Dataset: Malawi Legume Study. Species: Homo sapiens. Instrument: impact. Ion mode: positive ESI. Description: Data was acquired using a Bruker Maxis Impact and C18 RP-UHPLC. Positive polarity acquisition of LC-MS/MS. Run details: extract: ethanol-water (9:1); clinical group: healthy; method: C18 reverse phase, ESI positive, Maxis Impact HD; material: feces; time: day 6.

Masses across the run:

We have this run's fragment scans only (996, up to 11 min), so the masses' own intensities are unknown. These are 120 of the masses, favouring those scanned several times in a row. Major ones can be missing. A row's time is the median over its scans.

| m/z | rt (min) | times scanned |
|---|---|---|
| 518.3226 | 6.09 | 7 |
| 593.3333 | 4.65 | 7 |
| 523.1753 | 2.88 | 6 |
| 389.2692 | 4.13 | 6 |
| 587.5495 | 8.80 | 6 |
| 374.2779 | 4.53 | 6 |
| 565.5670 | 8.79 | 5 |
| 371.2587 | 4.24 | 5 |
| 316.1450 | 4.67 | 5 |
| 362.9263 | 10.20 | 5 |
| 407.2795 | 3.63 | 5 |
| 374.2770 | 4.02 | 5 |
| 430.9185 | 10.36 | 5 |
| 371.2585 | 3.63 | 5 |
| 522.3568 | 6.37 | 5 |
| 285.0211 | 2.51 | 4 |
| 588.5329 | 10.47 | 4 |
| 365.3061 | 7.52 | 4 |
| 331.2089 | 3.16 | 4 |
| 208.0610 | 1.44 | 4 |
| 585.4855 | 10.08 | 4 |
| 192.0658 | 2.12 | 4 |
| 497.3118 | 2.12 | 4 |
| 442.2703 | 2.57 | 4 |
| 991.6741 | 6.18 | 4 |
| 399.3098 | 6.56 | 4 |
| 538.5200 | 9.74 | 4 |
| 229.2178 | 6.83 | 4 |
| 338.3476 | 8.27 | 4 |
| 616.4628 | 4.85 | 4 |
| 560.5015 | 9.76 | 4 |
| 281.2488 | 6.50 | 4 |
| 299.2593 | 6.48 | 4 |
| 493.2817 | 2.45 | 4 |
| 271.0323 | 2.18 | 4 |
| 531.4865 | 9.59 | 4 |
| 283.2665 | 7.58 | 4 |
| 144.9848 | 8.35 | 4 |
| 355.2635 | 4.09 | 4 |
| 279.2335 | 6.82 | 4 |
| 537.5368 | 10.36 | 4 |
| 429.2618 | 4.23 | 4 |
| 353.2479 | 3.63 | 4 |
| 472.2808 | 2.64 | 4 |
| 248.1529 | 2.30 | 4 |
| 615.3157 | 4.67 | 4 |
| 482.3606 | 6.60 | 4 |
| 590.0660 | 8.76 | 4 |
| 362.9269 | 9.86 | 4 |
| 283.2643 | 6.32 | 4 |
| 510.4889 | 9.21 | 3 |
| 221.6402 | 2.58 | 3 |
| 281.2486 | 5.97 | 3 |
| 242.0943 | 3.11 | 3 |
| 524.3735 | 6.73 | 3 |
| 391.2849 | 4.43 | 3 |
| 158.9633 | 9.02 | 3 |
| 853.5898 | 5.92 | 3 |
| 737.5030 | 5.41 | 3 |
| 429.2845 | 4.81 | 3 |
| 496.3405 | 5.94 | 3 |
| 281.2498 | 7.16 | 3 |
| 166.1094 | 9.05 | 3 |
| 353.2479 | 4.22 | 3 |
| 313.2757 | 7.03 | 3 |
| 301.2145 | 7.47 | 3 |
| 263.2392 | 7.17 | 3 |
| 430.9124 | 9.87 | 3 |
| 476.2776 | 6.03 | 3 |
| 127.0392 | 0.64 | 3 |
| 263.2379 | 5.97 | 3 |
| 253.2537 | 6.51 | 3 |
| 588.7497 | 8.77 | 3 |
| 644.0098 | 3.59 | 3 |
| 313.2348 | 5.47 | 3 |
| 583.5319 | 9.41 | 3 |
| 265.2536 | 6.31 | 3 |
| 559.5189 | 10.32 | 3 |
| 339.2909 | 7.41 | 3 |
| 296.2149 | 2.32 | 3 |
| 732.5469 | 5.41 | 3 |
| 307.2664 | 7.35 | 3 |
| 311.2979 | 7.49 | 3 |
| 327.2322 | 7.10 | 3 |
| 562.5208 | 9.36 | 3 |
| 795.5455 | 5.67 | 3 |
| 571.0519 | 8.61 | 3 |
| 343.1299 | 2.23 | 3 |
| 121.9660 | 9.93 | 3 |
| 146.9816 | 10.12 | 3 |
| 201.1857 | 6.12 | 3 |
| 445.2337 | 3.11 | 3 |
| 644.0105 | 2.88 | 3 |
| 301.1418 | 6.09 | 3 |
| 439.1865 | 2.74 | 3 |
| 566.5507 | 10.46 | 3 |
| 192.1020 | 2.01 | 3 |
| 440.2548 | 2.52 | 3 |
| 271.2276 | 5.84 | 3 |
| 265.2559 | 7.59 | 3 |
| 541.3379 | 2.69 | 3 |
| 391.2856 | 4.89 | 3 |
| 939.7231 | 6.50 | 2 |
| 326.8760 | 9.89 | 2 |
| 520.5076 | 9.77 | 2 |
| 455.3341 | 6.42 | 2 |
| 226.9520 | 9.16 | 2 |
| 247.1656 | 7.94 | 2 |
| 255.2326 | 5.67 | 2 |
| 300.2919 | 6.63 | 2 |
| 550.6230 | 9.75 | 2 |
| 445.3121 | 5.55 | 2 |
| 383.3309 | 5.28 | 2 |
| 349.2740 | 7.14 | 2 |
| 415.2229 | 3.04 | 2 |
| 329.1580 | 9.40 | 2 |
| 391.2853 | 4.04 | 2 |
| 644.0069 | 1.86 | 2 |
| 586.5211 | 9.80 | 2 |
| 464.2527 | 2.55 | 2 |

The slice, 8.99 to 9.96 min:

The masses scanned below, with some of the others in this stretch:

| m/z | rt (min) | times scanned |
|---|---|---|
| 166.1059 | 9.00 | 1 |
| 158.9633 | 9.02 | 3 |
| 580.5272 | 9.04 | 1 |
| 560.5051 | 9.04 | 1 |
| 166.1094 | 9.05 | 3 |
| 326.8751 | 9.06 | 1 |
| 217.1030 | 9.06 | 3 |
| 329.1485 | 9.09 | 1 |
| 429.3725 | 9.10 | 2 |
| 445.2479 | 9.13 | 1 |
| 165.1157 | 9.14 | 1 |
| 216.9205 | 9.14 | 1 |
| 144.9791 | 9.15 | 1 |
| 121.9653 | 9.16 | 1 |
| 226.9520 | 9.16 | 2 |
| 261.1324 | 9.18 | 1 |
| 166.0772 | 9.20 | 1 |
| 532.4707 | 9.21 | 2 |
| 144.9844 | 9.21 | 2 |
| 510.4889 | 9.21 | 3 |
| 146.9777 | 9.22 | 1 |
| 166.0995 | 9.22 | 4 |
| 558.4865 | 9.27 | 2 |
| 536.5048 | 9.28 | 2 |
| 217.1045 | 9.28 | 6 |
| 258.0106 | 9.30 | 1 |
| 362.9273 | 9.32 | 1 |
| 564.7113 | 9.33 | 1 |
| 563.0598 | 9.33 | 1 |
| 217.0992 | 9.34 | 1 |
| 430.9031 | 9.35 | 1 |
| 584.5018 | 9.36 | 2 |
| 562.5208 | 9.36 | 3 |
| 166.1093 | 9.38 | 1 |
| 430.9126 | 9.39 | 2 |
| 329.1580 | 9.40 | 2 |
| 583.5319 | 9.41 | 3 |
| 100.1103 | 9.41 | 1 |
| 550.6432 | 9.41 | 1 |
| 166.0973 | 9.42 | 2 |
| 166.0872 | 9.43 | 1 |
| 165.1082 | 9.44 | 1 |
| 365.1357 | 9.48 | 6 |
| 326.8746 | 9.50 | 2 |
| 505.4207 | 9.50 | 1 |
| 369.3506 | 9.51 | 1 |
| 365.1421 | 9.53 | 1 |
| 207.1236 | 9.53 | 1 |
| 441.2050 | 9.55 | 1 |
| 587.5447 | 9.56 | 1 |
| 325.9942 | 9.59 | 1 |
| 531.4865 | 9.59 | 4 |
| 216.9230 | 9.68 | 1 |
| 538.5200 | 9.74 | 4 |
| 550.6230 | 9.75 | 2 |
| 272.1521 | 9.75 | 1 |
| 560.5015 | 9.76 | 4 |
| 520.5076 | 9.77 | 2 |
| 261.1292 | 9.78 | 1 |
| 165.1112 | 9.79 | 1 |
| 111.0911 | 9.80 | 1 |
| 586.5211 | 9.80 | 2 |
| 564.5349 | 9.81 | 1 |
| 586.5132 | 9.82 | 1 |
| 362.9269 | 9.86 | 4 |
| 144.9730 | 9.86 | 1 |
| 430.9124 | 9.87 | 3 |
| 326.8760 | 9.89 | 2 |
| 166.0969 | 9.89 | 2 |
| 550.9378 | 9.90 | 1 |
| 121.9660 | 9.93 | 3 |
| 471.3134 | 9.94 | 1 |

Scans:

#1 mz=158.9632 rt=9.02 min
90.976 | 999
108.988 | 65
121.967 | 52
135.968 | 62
Reads as salt cluster ion.

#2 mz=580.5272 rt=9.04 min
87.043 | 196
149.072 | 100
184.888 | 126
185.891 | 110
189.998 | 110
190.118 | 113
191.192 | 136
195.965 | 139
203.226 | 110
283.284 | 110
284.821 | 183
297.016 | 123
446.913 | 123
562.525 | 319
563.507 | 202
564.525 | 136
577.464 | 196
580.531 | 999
Tentative composition C36H70NO4+. A better scan would help confirm this.

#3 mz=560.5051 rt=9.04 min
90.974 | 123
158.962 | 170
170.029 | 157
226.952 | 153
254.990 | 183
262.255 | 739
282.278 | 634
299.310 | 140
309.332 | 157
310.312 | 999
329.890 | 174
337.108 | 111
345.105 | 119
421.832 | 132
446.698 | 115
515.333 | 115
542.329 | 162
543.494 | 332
Tentative composition C36H66NO3+.

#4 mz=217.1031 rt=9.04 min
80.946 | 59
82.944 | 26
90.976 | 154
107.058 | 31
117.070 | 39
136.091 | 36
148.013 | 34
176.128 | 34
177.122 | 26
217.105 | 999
Reads as inorganic or metal-containing ion. A better scan would help confirm this.

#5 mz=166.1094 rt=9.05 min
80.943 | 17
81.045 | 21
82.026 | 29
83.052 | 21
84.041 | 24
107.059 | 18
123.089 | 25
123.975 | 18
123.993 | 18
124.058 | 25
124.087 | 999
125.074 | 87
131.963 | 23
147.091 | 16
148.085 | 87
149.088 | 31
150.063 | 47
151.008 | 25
Ion C7H12N5+, likely [M+H]+ of C7H11N5; structure open. A better scan would help confirm this.
Annotated peaks: 124.087 = C6H10N3+ (CH2N2 lost)
Chance of each structure for C7H11N5 [M+H]+: 2-(4,6-dimethylpyrimidin-2-yl)guanidine, Cc1cc(C)nc(N=C(N)N)n1 (17%) | 2-(2,6-dimethylpyrimidin-4-yl)guanidine, Cc1cc(N=C(N)N)nc(C)n1 (6%) | something else (77%)

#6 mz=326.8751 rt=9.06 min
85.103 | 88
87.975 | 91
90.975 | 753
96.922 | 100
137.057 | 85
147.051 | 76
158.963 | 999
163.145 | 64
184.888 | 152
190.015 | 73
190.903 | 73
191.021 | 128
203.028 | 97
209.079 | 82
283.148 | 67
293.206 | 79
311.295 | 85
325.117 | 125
Reads as inorganic or metal-containing ion. A better scan would help confirm this.

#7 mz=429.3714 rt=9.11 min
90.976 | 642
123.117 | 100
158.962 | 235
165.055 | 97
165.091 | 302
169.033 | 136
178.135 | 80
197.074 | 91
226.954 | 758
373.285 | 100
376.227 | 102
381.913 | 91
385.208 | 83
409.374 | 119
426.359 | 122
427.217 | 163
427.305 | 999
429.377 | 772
The ion is C29H49O2+. A better scan would help confirm this. Some main peaks are unassigned, so the spectrum may be mixed.

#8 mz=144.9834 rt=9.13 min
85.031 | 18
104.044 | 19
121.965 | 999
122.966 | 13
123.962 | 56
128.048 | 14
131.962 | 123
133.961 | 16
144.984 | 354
Tentative composition C5H2N2NaS+. A better scan would help confirm this. Some main peaks are unassigned, so the spectrum may be mixed.

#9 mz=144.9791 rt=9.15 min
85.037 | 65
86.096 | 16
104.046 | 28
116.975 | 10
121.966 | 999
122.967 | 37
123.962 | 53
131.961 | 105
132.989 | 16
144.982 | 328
Reads as inorganic or metal-containing ion.

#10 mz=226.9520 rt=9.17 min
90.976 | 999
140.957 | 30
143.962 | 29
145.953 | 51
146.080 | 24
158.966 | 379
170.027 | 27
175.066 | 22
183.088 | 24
Reads as salt cluster ion.

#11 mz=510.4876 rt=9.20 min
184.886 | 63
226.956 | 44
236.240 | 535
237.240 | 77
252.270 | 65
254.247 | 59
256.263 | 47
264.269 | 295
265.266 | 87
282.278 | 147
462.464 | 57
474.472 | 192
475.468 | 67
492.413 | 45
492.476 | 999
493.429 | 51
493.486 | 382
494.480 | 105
A weak lead: Cer 32:1;O2, C32H63NO3, [M+H]+.
Annotated peaks: 252.270 = C17H34N+ | 254.247 = C16H32NO+ | 256.263 = C16H34NO+ | 264.269 = C18H34N+ | 282.278 = C18H36NO+ | 462.464 = C31H60NO+ (CH4O2 lost) | 474.472 = C32H60NO+ (2 H2O lost) | 492.476 = C32H62NO2+ (H2O lost)

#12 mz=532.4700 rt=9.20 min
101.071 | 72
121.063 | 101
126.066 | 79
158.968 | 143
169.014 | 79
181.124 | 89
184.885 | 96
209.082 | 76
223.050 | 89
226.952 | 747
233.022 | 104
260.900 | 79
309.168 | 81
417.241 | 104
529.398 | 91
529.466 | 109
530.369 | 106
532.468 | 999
Elutes with scan 11, and the two masses fit one molecule, C32H63NO3, as [M+H]+ there and [M+Na]+ here. That would make the ion C32H63NNaO3+.

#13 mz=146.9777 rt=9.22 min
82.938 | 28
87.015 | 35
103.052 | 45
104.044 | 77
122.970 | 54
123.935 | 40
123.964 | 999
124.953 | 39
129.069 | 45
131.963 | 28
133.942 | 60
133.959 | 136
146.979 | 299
Reads as inorganic or metal-containing ion.

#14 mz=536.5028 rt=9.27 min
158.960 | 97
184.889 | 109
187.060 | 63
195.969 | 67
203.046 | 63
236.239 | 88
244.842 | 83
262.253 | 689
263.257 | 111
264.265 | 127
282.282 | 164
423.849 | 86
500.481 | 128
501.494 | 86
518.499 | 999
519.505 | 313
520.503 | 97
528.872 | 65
Tentative composition C34H66NO3+.

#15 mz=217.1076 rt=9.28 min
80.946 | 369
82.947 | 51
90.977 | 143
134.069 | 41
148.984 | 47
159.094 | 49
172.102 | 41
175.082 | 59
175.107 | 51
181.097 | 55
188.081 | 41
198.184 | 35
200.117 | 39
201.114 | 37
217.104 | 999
Reads as inorganic or metal-containing ion. A better scan would help confirm this.

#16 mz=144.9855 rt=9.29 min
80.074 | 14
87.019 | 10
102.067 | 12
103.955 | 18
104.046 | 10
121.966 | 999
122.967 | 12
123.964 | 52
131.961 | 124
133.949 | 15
Tentative composition C5H2N2NaS+. Some main peaks are unassigned, so the spectrum may be mixed.

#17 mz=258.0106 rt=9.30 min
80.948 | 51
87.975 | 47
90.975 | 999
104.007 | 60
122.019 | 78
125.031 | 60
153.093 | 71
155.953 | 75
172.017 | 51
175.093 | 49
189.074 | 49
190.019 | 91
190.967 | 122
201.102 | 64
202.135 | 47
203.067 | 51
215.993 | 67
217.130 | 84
Reads as inorganic or metal-containing ion. A better scan would help confirm this.

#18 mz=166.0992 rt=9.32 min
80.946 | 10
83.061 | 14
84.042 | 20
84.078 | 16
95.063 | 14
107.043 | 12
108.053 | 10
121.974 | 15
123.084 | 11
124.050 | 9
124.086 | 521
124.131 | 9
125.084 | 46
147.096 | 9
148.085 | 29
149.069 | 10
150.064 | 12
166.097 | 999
Ion C8H12N3O+, likely [M+H]+ of C8H11N3O; structure open. A better scan would help confirm this.
Annotated peaks: 124.086 = C6H10N3+ (C2H2O lost) | 166.097 = C8H12N3O+ precursor
Chance of each structure for C8H11N3O [M+H]+: N-(2,5-dimethylpyrimidin-4-yl)acetamide, CC(=O)Nc1nc(C)ncc1C (in silico) (6%) | N-(2,6-dimethylpyrimidin-4-yl)acetamide, CC(=O)Nc1cc(C)nc(C)n1 (in silico) (5%) | N-(4,6-dimethylpyrimidin-2-yl)acetamide, CC(=O)Nc1nc(C)cc(C)n1 (5%) | something else (84%)

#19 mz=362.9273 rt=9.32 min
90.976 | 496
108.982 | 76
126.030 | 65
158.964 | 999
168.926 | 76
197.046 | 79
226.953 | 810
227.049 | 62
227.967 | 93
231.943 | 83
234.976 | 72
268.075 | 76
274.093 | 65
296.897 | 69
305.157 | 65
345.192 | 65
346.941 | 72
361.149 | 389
Reads as salt cluster ion.

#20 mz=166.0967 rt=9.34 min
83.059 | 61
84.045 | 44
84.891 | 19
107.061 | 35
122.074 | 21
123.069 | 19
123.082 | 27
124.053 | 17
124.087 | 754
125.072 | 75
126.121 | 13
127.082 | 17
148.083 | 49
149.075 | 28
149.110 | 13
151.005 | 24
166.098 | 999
Ion C8H12N3O+, likely [M+H]+ of C8H11N3O; structure open.
Annotated peaks: 84.045 = C4H6NO+ (C4H6N2 lost) | 107.061 = C6H7N2+ (C2H5NO lost) | 124.087 = C6H10N3+ (C2H2O lost) | 125.072 = C6H9N2O+ (C2H3N lost) | 166.098 = C8H12N3O+ precursor
Chance of each structure for C8H11N3O [M+H]+: CC(=O)Nc1ccc(C)c(N)n1 (in silico) (8%) | CC(=O)Nc1cc(C)cc(N)n1 (in silico) (4%) | CC(=O)Nc1nc(N)ccc1C (in silico) (3%) | something else (85%)

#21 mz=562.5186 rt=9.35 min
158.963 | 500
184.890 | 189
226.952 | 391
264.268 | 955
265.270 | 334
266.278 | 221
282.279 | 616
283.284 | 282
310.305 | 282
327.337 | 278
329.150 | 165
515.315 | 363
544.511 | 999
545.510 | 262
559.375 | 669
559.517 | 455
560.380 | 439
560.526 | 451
Lipid: Cer 18:1;O2/18:2 (C36H67NO3, [M+H]+).
Annotated peaks: 264.268 = C18H34N+ | 282.279 = C18H36NO+ | 544.511 = C36H66NO2+ (H2O lost)

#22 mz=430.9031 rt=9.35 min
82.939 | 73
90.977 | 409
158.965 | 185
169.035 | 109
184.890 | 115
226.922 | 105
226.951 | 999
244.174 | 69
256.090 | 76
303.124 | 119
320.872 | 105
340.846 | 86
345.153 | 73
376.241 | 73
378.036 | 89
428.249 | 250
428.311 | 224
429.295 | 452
Reads as inorganic or metal-containing ion. A better scan would help confirm this.

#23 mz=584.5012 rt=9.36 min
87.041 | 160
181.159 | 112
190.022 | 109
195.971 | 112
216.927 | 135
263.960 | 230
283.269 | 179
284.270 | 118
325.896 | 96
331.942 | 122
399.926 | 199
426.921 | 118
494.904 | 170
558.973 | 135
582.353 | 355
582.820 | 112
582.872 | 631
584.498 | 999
Comes out with scan 21, and the two masses fit one molecule, C36H67NO3, as [M+H]+ there and [M+Na]+ here. So this ion is probably C36H67NNaO3+.

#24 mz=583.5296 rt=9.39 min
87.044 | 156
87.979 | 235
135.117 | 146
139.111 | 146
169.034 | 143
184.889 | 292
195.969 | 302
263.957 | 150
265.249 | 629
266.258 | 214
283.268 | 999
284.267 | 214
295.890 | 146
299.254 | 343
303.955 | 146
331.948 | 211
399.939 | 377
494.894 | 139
Tentative composition C36H71O5+. Some main peaks are unassigned, so the spectrum may be mixed.

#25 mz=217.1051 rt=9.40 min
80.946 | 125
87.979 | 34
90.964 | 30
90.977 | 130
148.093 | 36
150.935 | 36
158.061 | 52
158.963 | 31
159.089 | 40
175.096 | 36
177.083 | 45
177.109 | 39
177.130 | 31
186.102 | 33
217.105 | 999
Reads as inorganic or metal-containing ion. A better scan would help confirm this.

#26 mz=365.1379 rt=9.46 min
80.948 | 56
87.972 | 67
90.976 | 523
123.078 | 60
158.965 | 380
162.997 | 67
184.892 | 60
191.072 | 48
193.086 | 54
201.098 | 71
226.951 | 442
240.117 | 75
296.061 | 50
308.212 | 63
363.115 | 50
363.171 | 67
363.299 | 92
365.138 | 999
Tentative composition C20H22NaO5+. A better scan would help confirm this. Some main peaks are unassigned, so the spectrum may be mixed.

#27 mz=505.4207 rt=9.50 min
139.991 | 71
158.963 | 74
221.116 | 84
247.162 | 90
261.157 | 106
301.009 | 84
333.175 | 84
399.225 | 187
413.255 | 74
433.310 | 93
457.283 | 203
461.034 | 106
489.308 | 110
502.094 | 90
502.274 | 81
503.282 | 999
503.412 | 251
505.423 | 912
The ion is C30H58NaO4+. This ion alone may not settle the call. Some main peaks are unassigned, so the spectrum may be mixed.

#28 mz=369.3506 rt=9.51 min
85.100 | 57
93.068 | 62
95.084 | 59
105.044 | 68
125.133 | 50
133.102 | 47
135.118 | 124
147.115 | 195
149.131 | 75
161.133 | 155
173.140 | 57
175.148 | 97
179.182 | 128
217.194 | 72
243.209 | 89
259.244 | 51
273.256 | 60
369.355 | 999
The ion is C27H45+. A better scan would help confirm this.

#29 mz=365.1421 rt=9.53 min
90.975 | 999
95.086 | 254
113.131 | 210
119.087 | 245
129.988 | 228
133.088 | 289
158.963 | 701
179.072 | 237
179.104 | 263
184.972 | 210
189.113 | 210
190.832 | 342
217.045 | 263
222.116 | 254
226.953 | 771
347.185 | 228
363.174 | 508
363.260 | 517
Small ions: 113.131 C8H17+, 95.086 C7H11+.

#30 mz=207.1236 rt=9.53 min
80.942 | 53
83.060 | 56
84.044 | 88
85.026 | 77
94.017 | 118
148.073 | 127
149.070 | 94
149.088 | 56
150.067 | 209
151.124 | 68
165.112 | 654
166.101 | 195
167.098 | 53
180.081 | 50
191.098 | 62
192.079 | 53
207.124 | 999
Ion C10H15N4O+, likely [M+H]+ of C10H14N4O; structure open. A better scan would help confirm this.
Annotated peaks: 83.060 = C4H7N2+ | 84.044 = C4H6NO+ | 149.070 = C8H9N2O+ (C2H6N2 lost) | 150.067 = C7H8N3O+ (C3H7N lost) | 151.124 = C9H15N2+ (CN2O lost) | 165.112 = C8H13N4+ (C2H2O lost) | 207.124 = C10H15N4O+ precursor

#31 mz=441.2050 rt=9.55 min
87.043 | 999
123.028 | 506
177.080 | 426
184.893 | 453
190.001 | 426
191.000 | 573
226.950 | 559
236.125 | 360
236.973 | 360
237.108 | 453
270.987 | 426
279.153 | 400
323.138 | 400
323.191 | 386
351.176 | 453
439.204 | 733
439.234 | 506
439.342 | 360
Losses from the precursor: C6H10O5 to 279.153. Small ions: 87.043 C4H7O2+.

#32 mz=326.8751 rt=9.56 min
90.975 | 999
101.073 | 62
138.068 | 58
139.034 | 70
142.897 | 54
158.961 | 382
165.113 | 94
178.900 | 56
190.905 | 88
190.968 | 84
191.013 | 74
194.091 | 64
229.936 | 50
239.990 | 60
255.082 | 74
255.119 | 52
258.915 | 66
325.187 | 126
Likely salt cluster ion: C2H4O4Cl2F3Na3K+. A better scan would help confirm this.

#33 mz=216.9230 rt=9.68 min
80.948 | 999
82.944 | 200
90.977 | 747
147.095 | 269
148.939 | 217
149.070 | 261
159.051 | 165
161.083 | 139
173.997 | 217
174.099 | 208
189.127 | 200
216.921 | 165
Tentative composition C5H4Cl3O3+. A better scan would help confirm this.

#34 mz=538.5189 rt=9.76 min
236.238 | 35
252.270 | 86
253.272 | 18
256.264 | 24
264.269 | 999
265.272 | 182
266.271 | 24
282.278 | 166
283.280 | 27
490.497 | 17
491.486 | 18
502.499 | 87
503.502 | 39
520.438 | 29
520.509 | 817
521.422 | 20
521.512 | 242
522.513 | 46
Level 3: Cer 18:1;O2/16:0 | C34H67NO3 | [M+H]+.
Annotated peaks: 252.270 = C17H34N+ | 264.269 = C18H34N+ | 282.278 = C18H36NO+ | 502.499 = C34H64NO+ (2 H2O lost) | 520.509 = C34H66NO2+ (H2O lost)

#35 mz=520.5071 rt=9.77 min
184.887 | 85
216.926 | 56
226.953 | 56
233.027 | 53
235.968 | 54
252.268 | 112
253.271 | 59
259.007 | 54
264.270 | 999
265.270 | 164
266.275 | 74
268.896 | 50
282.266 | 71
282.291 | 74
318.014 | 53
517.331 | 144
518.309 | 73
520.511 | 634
Appears at about the same time as scan 34, and together they fit one molecule, C34H67NO3, as [M+H]+ there and [M+H-H2O]+ here. So this ion is probably C34H66NO2+.
Annotated peaks: 252.268 = C17H34N+ | 264.270 = C18H34N+ | 520.511 = C34H66NO2+ precursor

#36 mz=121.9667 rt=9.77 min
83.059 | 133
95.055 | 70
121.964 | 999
Reads as inorganic or metal-containing ion. A better scan would help confirm this.

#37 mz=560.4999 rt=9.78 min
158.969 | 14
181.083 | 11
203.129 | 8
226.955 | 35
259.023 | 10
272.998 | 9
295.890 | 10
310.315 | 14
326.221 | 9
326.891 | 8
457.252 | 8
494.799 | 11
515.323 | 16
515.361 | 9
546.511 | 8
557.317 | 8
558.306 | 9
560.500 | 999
Appears at about the same time as scan 34, and together they fit one molecule, C34H67NO3, as [M+H]+ there and [M+Na]+ here. From this scan alone: Tentative composition C36H66NO3+. A better scan would help confirm this.

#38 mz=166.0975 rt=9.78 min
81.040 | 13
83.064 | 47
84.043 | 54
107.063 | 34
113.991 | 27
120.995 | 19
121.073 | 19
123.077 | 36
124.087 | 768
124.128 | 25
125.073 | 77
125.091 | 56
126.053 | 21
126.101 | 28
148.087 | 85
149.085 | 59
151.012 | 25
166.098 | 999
Ion C8H12N3O+, likely [M+H]+ of C8H11N3O; structure open. A better scan would help confirm this.
Annotated peaks: 124.087 = C6H10N3+ (C2H2O lost) | 148.087 = C8H10N3+ (H2O lost) | 166.098 = C8H12N3O+ precursor

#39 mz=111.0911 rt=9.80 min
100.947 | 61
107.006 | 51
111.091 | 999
Tentative composition C6H11N2+. A better scan would help confirm this.

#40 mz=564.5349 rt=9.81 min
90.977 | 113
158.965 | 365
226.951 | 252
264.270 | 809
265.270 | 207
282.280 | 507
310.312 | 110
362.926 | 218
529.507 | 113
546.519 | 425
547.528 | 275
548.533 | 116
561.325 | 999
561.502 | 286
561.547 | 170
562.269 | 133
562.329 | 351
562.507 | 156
Cer 18:1;O2/18:1, C36H69NO3, [M+H]+; ceramide by its class-specific fragments.
Annotated peaks: 264.270 = C18H34N+ | 282.280 = C18H36NO+ | 310.312 = C20H40NO+

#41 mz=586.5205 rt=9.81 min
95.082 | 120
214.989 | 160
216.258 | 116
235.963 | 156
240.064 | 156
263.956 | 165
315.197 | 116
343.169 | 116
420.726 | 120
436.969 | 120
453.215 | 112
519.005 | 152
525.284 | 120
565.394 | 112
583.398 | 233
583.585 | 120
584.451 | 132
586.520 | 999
Appears at about the same time as scan 40, and together they fit one molecule, C36H69NO3, as [M+H]+ there and [M+Na]+ here. The ion is then C36H69NNaO3+.

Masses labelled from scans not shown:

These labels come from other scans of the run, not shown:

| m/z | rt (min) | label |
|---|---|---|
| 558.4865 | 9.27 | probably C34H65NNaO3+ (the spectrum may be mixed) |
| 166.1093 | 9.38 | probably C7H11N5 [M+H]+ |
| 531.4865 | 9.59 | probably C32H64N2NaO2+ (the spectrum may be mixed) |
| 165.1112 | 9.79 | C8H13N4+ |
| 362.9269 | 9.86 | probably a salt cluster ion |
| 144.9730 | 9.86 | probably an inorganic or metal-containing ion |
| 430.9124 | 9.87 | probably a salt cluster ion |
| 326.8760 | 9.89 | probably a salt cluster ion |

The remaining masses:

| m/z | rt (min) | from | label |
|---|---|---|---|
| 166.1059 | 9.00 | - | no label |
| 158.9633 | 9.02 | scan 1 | probably a salt cluster ion |
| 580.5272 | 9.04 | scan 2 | tentatively C36H70NO4+ |
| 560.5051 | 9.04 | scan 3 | tentatively C36H66NO3+ |
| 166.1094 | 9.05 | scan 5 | probably C7H11N5 [M+H]+ |
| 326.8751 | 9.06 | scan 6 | probably an inorganic or metal-containing ion |
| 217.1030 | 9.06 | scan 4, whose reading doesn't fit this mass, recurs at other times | no label (perhaps background, or a peak's tail) |
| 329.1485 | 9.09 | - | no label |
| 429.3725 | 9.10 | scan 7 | probably C29H49O2+ (the spectrum may be mixed) |
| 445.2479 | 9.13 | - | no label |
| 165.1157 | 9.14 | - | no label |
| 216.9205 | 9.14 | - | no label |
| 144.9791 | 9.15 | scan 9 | probably an inorganic or metal-containing ion |
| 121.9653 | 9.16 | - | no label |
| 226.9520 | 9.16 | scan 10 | probably a salt cluster ion |
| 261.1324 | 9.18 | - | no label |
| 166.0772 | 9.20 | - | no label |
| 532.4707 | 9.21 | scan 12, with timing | probably [M+Na]+ of the molecule that gives 510.4889 (tentatively Cer 32:1;O2) |
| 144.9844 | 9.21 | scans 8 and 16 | tentatively C5H2N2NaS+ (the spectrum may be mixed) |
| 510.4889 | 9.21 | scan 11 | tentatively Cer 32:1;O2, C32H63NO3 [M+H]+ |
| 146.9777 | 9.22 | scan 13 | probably an inorganic or metal-containing ion |
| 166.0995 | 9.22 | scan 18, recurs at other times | probably C8H11N3O [M+H]+ (perhaps background, or a peak's tail) |
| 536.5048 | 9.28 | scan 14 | tentatively C34H66NO3+ |
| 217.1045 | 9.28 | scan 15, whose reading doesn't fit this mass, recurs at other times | no label (perhaps background, or a peak's tail) |
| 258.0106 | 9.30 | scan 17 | probably an inorganic or metal-containing ion |
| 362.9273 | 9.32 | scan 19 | probably a salt cluster ion |
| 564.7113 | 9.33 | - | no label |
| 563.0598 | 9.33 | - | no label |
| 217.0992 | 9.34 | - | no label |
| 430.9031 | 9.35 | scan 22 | probably an inorganic or metal-containing ion |
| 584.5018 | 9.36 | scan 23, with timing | probably [M+Na]+ of the molecule that gives 562.5208 (Cer 18:1;O2/18:2) |
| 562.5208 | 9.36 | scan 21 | Cer 18:1;O2/18:2, C36H67NO3 [M+H]+ |
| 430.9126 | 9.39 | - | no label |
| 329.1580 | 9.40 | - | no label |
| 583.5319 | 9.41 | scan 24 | tentatively C36H71O5+ (the spectrum may be mixed) |
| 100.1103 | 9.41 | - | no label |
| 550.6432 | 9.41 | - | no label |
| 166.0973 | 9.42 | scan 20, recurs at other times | probably C8H11N3O [M+H]+ (perhaps background, or a peak's tail) |
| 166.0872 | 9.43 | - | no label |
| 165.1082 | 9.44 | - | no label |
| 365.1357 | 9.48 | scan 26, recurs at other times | tentatively C20H22NaO5+ (the spectrum may be mixed) (perhaps background, or a peak's tail) |
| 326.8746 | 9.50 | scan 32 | probably a salt cluster ion |
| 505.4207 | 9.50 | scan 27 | probably C30H58NaO4+ (the spectrum may be mixed) |
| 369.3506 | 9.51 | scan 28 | probably C27H45+ |
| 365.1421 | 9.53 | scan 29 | no label |
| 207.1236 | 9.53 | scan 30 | probably C10H14N4O [M+H]+ |
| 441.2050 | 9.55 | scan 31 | no label |
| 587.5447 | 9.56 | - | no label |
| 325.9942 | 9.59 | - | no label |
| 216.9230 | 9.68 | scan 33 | tentatively C5H4Cl3O3+ |
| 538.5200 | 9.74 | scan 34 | Cer 18:1;O2/16:0, C34H67NO3 [M+H]+ |
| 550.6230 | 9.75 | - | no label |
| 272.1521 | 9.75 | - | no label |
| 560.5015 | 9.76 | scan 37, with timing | tentatively C36H66NO3+, though it may just be [M+Na]+ of the molecule that gives 538.5200 (Cer 18:1;O2/16:0) |
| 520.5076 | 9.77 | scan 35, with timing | probably [M+H-H2O]+ of the molecule that gives 538.5200 (Cer 18:1;O2/16:0) |
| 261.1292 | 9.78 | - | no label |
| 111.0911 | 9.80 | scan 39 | tentatively C6H11N2+ |
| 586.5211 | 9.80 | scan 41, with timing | probably [M+Na]+ of the molecule that gives 564.5349 (Cer 18:1;O2/18:1) |
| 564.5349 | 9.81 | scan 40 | Cer 18:1;O2/18:1, C36H69NO3 [M+H]+ |
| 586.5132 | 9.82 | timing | probably [M+Na]+ of the molecule that gives 564.5349 (Cer 18:1;O2/18:1) |
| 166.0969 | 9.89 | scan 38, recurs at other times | probably C8H11N3O [M+H]+ (perhaps background, or a peak's tail) |
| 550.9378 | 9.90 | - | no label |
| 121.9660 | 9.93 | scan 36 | probably an inorganic or metal-containing ion |
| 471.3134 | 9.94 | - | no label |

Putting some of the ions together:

- At 9.21 min, 2 masses probably come from one molecule, tentatively Cer 32:1;O2 (C32H63NO3): 510.4889 [M+H]+ and 532.4707 [M+Na]+.
- At 9.36 min, 2 masses probably come from one molecule, Cer 18:1;O2/18:2 (C36H67NO3): 562.5208 [M+H]+ and 584.5018 [M+Na]+.
- At 9.74 min, 2 masses probably come from one molecule, Cer 18:1;O2/16:0 (C34H67NO3): 538.5200 [M+H]+ and 520.5076 [M+H-H2O]+.
- At 9.81 min, 3 masses probably come from one molecule, Cer 18:1;O2/18:1 (C36H69NO3): 564.5349 [M+H]+, 586.5132 [M+Na]+ and 586.5211 [M+Na]+.